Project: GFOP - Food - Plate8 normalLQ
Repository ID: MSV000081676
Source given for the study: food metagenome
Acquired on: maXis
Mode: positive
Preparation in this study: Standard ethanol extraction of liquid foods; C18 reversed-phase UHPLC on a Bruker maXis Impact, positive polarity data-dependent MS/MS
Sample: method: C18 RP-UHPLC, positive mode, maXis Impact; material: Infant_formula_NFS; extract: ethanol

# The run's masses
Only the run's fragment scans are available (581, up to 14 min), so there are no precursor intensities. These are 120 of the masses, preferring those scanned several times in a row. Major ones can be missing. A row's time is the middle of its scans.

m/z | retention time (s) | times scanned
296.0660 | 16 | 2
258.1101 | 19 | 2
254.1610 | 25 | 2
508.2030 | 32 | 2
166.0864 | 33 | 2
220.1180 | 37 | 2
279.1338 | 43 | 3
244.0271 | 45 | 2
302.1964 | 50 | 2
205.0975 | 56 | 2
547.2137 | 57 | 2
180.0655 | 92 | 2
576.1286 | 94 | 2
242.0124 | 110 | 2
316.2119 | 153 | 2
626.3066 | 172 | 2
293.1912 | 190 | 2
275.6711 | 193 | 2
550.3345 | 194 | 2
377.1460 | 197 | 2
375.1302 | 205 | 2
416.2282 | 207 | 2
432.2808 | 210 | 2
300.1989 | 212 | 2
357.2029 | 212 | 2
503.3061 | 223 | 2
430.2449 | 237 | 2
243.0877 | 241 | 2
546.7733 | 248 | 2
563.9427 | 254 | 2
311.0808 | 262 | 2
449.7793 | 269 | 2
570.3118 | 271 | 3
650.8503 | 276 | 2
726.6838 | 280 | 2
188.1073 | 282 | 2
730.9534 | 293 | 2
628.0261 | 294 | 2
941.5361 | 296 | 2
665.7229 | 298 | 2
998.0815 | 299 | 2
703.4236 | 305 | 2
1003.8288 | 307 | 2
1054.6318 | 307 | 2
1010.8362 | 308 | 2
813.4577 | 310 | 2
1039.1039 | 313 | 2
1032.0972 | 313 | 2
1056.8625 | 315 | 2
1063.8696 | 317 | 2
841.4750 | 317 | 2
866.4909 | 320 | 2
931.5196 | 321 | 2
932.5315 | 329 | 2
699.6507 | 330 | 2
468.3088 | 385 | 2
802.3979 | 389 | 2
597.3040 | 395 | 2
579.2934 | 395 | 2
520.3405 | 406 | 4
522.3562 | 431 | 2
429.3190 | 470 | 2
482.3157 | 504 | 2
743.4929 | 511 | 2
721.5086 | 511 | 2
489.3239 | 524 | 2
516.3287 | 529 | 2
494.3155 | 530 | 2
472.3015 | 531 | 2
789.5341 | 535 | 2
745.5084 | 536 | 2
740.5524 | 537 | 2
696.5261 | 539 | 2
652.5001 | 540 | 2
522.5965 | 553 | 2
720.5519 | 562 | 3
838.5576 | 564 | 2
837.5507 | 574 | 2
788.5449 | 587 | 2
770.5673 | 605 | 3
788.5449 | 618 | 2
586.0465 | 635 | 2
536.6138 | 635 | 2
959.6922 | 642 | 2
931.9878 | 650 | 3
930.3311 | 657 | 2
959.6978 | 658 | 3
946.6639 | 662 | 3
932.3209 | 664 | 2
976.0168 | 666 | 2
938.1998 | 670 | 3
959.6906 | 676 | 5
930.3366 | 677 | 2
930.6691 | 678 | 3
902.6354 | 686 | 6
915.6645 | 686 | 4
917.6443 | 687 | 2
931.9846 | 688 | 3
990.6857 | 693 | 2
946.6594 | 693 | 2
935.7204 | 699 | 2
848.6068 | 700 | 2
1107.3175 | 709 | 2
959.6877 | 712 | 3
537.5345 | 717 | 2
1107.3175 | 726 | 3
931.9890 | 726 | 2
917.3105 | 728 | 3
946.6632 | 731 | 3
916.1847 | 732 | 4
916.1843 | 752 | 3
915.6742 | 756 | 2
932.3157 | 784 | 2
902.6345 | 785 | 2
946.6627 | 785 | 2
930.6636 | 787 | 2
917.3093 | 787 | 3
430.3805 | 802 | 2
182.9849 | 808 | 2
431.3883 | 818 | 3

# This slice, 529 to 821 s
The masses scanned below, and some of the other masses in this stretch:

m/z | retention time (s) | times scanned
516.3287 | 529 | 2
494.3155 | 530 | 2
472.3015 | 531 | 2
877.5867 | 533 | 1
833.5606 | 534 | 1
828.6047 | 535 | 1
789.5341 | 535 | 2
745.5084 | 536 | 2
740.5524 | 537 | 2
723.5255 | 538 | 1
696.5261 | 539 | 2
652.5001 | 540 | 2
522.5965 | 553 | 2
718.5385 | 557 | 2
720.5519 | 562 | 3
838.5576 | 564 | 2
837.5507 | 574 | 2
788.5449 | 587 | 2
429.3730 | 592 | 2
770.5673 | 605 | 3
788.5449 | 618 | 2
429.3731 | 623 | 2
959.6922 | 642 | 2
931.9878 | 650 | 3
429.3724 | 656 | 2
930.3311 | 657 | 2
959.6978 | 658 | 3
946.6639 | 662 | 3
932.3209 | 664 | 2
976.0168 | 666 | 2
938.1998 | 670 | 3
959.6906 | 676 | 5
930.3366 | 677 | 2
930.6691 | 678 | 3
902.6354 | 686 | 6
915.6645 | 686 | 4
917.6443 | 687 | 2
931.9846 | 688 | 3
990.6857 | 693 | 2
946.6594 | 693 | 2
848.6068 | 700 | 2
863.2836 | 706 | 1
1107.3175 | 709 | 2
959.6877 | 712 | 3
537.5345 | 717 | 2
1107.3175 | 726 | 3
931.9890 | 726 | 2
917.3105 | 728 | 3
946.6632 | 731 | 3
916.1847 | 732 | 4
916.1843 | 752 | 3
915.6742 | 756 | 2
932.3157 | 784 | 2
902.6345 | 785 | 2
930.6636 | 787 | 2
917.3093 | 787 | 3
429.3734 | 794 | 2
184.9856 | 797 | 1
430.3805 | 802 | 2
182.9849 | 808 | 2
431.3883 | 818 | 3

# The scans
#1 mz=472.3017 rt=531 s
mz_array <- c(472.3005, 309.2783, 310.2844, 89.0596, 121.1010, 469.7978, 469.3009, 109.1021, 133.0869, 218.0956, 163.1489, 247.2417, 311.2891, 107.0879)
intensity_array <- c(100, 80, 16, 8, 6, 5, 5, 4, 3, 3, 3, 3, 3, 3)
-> By mass alone: 121.1010 C9H13+, 89.0596 C4H9O2+. Ranked ion formulas (unconfirmed): C23H42N3O7+ 0.47.

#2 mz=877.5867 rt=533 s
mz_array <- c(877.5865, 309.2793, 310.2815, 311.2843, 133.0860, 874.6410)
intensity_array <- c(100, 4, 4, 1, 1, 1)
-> Tentative composition C44H86NaO15+. This ion alone may not settle the call.

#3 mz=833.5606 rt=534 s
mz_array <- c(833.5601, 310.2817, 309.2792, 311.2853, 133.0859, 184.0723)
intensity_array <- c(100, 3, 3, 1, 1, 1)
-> Ion formula C42H82NaO14+; adduct and structure open. This ion alone may not settle the call. Confidence 0.91.
Fragment ions:
- m/z 833.5601 precursor
- m/z 309.2792 C20H37O2+
- m/z 133.0859 C6H13O3+

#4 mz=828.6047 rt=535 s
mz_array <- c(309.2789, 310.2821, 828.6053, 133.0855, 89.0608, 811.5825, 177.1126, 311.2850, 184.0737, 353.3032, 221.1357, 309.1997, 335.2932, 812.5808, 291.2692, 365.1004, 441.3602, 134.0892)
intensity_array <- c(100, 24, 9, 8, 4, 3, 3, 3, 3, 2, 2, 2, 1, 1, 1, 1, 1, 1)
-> Tentatively CCCCCCCCC=CCCCCCCCC(=O)OCCOCCOCCOCCOCCOCCOCCOCCOCCOCCOCCOCCO or a related isomer (C42H82O14, [M+NH4]+). Confidence 0.57.
Fragment ions:
- m/z 828.6053 precursor
- m/z 309.2789 C20H37O2+
- m/z 133.0855 C6H13O3+
- m/z 89.0608 C4H9O2+

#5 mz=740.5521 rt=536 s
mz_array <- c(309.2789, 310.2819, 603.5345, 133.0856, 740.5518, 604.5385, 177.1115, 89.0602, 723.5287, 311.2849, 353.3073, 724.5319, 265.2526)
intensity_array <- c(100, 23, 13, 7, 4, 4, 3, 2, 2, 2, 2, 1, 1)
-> Ion C38H78NO12+, likely [M+NH4]+ of C38H74O12; structure open. Confidence 0.96. Likely class: Fatty Acyls.
Structure candidates for C38H74O12 [M+NH4]+, most likely first:
- 0.22 CCCCCCCCC=CCCCCCCCC(=O)OCCOCCOCCOCCOCCOCCOCCOCCOCCOCCO (in silico)
- 0.78 something else
Fragment ions:
- m/z 740.5518 precursor
- m/z 309.2789 C20H37O2+
- m/z 133.0856 C6H13O3+

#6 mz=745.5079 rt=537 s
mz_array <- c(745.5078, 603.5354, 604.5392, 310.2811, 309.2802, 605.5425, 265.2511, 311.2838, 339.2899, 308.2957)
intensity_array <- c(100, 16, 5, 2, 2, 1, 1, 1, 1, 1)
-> Comes out with scan 5, and the two masses fit one molecule, C38H74O12, as [M+NH4]+ there and [M+Na]+ here. So this ion is probably C38H74NaO12+.

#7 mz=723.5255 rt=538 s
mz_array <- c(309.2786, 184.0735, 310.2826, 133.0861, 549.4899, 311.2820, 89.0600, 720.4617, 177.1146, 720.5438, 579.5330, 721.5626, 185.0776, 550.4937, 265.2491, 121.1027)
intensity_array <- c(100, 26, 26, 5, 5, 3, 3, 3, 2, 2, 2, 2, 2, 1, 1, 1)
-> Elutes with scan 5, and the two masses fit one molecule, C38H74O12, as [M+NH4]+ there and [M+H]+ here. The ion is then C38H75O12+.
Fragment ions:
- m/z 549.4899 C35H65O4+
- m/z 309.2786 C20H37O2+
- m/z 133.0861 C6H13O3+

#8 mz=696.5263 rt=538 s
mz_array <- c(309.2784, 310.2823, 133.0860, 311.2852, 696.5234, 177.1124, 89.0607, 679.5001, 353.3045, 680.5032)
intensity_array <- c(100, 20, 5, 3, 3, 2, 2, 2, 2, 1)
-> Tentatively CCCCCCCCC=CCCCCCCCC(=O)OCCOCCOCCOCCOCCOCCOCCOCCOCCO or a related isomer (C36H70O11, [M+NH4]+). Confidence 0.64. Likely class: Fatty Acyls.
Fragment ions:
- m/z 696.5234 precursor
- m/z 309.2784 C20H37O2+
- m/z 133.0860 C6H13O3+

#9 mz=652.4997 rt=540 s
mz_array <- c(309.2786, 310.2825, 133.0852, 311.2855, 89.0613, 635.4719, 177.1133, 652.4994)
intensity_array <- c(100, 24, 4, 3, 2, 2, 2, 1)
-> Tentatively CCCCCCCCC=CCCCCCCCC(=O)OCCOCCOCCOCCOCCOCCOCCOCCO or a related isomer (C34H66O10, [M+NH4]+). Confidence 0.58. Likely class: Fatty Acyls.
Fragment ions:
- m/z 652.4994 precursor
- m/z 309.2786 C20H37O2+

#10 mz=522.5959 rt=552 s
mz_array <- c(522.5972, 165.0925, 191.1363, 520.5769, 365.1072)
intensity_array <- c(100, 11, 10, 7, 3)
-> Tentative composition C36H76N+.

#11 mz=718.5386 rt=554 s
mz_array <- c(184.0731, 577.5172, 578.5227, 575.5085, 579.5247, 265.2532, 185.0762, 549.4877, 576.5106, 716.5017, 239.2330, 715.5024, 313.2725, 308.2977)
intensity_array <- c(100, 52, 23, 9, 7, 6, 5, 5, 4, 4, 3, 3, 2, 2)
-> Ion formula C39H77NO8P+; adduct and structure open. Confidence 1.00. Likely class: Glycerophospholipids.
Fragment ions:
- m/z 577.5172 C37H69O4+
- m/z 549.4877 C35H65O4+
- m/z 265.2532 C18H33O+
- m/z 184.0731 C5H15NO4P+

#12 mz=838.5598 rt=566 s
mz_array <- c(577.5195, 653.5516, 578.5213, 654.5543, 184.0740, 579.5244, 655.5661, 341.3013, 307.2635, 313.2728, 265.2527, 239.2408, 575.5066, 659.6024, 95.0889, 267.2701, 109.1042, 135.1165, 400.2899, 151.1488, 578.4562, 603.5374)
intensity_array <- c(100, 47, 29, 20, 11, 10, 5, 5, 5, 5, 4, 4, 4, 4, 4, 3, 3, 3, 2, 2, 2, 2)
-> Level 3: PS 40:5 | C46H80NO10P | [M+H]+.
Fragment ions:
- m/z 655.5661 C43H75O4+
- m/z 653.5516 C43H73O4+
- m/z 577.5195 C37H69O4+
- m/z 313.2728 C19H37O3+
- m/z 307.2635 C20H35O2+
- m/z 265.2527 C18H33O+

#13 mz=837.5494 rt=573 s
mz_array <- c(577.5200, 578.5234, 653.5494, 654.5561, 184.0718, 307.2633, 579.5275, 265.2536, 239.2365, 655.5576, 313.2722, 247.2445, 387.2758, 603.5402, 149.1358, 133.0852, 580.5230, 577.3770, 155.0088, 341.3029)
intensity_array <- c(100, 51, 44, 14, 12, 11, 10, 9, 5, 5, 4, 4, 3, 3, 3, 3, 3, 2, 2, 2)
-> Ion C43H82O13P+, likely [M+H]+ of C43H81O13P; structure open. Confidence 0.94. Likely class: Glycerophospholipids.
Fragment ions:
- m/z 653.5494 C36H78O7P+
- m/z 577.5200 C37H69O4+
- m/z 307.2633 C20H35O2+
- m/z 265.2536 C18H33O+
- m/z 239.2365 C16H31O+

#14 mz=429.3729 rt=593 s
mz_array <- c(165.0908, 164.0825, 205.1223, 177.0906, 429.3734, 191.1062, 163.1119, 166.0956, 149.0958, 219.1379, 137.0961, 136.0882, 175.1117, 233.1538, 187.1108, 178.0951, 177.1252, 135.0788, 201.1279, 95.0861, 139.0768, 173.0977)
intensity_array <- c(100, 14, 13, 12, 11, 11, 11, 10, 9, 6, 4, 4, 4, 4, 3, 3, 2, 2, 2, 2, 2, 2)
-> Ion C29H49O2+, likely [M+H]+ of C29H48O2; structure open. Confidence 0.74. Likely class: Prenol lipids.
Fragment ions:
- m/z 429.3734 precursor
- m/z 219.1379 C14H19O2+
- m/z 205.1223 C13H17O2+
- m/z 191.1062 C12H15O2+
- m/z 177.0906 C11H13O2+
- m/z 165.0908 C10H13O2+
- m/z 164.0825 C10H12O2+•
- m/z 163.1119 C11H15O+
- m/z 149.0958 C10H13O+
- m/z 137.0961 C9H13O+

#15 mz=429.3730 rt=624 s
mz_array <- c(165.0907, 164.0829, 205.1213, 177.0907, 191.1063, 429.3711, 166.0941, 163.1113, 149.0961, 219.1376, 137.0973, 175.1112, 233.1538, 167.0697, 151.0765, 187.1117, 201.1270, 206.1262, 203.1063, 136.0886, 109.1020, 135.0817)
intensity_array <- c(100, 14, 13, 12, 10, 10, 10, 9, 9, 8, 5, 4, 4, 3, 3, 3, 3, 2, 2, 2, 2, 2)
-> Ion C29H49O2+, likely [M+H]+ of C29H48O2; structure open. Confidence 0.74. Likely class: Prenol lipids.
Fragment ions:
- m/z 429.3711 precursor
- m/z 219.1376 C14H19O2+
- m/z 191.1063 C12H15O2+
- m/z 177.0907 C11H13O2+
- m/z 175.1112 C12H15O+
- m/z 165.0907 C10H13O2+
- m/z 164.0829 C10H12O2+•
- m/z 163.1113 C11H15O+
- m/z 149.0961 C10H13O+

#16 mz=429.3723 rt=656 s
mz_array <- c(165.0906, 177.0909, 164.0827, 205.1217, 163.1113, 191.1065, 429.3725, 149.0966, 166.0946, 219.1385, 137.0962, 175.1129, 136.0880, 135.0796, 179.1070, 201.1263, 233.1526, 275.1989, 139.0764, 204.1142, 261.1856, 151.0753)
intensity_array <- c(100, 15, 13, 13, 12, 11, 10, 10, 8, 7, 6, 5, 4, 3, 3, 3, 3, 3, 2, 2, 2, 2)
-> Ion C29H49O2+, likely [M+H]+ of C29H48O2; structure open. Confidence 0.74. Likely class: Prenol lipids.
Fragment ions:
- m/z 429.3725 precursor
- m/z 219.1385 C14H19O2+
- m/z 205.1217 C13H17O2+
- m/z 191.1065 C12H15O2+
- m/z 177.0909 C11H13O2+
- m/z 165.0906 C10H13O2+
- m/z 164.0827 C10H12O2+•
- m/z 163.1113 C11H15O+
- m/z 149.0966 C10H13O+
- m/z 137.0962 C9H13O+

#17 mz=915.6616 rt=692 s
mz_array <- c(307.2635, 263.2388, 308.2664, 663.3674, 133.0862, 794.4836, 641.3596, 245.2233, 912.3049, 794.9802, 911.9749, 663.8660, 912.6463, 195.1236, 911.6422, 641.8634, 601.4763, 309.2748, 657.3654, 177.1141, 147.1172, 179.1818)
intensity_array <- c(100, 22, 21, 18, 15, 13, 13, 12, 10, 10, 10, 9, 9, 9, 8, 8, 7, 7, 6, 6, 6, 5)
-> By mass alone: 147.1172 C11H15+, 133.0862 C6H13O3+.

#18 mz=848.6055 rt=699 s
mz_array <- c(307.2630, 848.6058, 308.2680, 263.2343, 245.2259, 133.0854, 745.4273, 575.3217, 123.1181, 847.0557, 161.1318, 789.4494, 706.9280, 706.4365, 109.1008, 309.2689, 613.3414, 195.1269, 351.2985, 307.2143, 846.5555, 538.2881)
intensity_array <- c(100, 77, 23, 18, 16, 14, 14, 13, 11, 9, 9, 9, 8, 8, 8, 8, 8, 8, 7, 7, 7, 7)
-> By mass alone: 109.1008 C8H13+.

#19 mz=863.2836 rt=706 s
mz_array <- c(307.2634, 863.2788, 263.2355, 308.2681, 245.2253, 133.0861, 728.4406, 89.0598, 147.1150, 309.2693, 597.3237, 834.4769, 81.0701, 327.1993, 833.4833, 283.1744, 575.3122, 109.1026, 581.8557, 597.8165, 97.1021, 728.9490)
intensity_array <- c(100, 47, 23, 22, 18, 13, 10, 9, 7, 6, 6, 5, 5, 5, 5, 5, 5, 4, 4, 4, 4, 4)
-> By mass alone: 133.0861 C6H13O3+, 89.0598 C4H9O2+, 81.0701 C6H9+.

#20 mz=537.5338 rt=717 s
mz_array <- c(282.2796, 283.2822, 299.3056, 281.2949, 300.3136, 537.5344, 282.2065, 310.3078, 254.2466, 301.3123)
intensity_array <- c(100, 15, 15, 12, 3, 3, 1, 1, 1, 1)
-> Tentatively N-[2-(hexadecanoylamino)ethyl]hexadecanamide, CCCCCCCCCCCCCCCC(=O)NCCNC(=O)CCCCCCCCCCCCCCC or a related isomer (C34H68N2O2, [M+H]+). Confidence 0.68. Likely class: Fatty Acyls.
Fragment ions:
- m/z 537.5344 precursor
- m/z 299.3056 C18H39N2O+
- m/z 282.2796 C18H36NO+
- m/z 281.2949 C18H37N2+

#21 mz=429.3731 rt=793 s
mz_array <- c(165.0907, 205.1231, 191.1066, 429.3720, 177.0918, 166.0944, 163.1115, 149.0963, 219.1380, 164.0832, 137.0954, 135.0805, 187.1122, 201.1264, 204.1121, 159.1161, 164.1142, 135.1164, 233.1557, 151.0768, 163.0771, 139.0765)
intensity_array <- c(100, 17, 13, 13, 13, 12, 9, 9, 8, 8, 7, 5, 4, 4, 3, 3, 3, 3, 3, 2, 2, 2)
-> Ion C29H49O2+, likely [M+H]+ of C29H48O2; structure open. Confidence 0.73. Likely class: Prenol lipids.
Fragment ions:
- m/z 429.3720 precursor
- m/z 219.1380 C14H19O2+
- m/z 205.1231 C13H17O2+
- m/z 191.1066 C12H15O2+
- m/z 187.1122 C13H15O+
- m/z 177.0918 C11H13O2+
- m/z 165.0907 C10H13O2+
- m/z 163.1115 C11H15O+
- m/z 149.0963 C10H13O+
- m/z 137.0954 C9H13O+
- m/z 135.0805 C9H11O+

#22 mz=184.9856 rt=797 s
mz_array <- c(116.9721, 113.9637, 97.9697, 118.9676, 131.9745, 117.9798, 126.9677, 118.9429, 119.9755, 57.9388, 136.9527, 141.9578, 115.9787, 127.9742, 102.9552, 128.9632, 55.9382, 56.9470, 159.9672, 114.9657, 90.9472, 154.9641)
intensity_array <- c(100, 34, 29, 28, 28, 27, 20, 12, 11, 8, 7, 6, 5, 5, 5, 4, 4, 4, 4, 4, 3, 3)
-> Likely inorganic or metal-containing ion. Confidence 0.80.

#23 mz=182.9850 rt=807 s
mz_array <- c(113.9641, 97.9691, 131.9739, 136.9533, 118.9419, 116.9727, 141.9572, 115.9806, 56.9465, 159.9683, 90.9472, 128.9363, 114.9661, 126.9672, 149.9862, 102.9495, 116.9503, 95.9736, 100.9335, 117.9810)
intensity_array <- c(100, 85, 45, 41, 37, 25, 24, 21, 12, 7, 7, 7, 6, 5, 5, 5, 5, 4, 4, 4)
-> Likely inorganic or metal-containing ion. Confidence 0.80.

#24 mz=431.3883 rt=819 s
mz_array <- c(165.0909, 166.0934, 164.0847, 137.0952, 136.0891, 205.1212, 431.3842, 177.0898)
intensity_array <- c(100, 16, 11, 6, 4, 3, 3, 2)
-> Ranked ion formulas (unconfirmed): C29H51O2+ 0.61. Top candidate: [M+H]+ of C29H50O2. Under C29H51O2+: fragment formulas: 165.0909 C10H13O2+, 137.0952 C9H13O+.

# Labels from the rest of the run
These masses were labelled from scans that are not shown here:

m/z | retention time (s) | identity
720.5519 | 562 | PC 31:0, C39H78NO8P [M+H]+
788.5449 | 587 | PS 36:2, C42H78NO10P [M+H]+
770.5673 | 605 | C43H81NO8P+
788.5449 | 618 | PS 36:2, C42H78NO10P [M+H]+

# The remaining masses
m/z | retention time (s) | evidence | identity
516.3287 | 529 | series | likely an ethoxylated polymer, in a series with steps of C2H4O
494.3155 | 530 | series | likely an ethoxylated polymer, in a series with steps of C2H4O
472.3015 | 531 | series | likely an ethoxylated polymer, in a series with steps of C2H4O
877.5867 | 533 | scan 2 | tentatively C44H86NaO15+
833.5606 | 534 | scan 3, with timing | probably [M+Na]+ of the molecule that gives 828.6047 (C42H82O14), usually a lab contaminant
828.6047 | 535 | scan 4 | tentatively CCCCCCCCC=CCCCCCCCC(=O)OCCOCCOCCOCCOCCOCCOCCOCCOCCOCCOCCOCCO or an isomer, C42H82O14 [M+NH4]+, usually a lab contaminant
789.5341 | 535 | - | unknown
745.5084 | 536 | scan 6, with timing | probably [M+Na]+ of the molecule that gives 740.5524 (C38H74O12)
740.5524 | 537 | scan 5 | probably C38H74O12 [M+NH4]+
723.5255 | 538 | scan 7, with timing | probably [M+H]+ of the molecule that gives 740.5524 (C38H74O12)
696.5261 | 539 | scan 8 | tentatively CCCCCCCCC=CCCCCCCCC(=O)OCCOCCOCCOCCOCCOCCOCCOCCOCCO or an isomer, C36H70O11 [M+NH4]+, usually a lab contaminant
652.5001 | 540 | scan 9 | tentatively CCCCCCCCC=CCCCCCCCC(=O)OCCOCCOCCOCCOCCOCCOCCOCCO or an isomer, C34H66O10 [M+NH4]+, usually a lab contaminant
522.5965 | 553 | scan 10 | tentatively C36H76N+
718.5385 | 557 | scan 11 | C39H77NO8P+
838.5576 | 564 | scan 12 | PS 40:5, C46H80NO10P [M+H]+
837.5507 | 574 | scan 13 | probably C43H81O13P [M+H]+
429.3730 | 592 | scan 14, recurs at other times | probably C29H48O2 [M+H]+ (perhaps background, or a peak's tail)
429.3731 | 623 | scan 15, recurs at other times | probably C29H48O2 [M+H]+ (perhaps background, or a peak's tail)
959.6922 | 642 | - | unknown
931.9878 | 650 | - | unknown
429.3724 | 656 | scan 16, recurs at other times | probably C29H48O2 [M+H]+ (perhaps background, or a peak's tail)
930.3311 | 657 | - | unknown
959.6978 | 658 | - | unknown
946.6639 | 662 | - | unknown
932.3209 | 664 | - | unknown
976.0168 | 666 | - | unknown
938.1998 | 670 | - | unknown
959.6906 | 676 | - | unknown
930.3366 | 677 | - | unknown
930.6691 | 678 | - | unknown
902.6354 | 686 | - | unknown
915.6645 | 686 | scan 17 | unknown
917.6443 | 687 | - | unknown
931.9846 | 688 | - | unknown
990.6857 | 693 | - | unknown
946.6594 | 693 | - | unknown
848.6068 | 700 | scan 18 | unknown
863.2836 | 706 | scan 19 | unknown
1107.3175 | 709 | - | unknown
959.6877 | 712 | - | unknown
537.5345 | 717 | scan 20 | tentatively N-[2-(hexadecanoylamino)ethyl]hexadecanamide or an isomer, C34H68N2O2 [M+H]+, usually a lab contaminant
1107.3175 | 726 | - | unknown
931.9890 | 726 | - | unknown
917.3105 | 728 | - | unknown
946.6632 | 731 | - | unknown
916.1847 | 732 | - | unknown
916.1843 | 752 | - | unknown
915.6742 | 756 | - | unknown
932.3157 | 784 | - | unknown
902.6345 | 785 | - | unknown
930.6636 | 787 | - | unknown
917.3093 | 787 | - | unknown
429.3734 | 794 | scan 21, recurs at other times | probably C29H48O2 [M+H]+ (perhaps background, or a peak's tail)
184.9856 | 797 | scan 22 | probably an inorganic or metal-containing ion
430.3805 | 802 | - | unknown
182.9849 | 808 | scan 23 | probably an inorganic or metal-containing ion
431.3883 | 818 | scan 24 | unknown

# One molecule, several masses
- At 535 s, 2 masses probably come from one molecule, tentatively CCCCCCCCC=CCCCCCCCC(=O)OCCOCCOCCOCCOCCOCCOCCOCCOCCOCCOCCOCCO or an isomer (C42H82O14), usually a lab contaminant: 828.6047 [M+NH4]+ and 833.5606 [M+Na]+.
- At 537 s, 3 masses probably come from one molecule, C38H74O12: 740.5524 [M+NH4]+, 723.5255 [M+H]+ and 745.5084 [M+Na]+.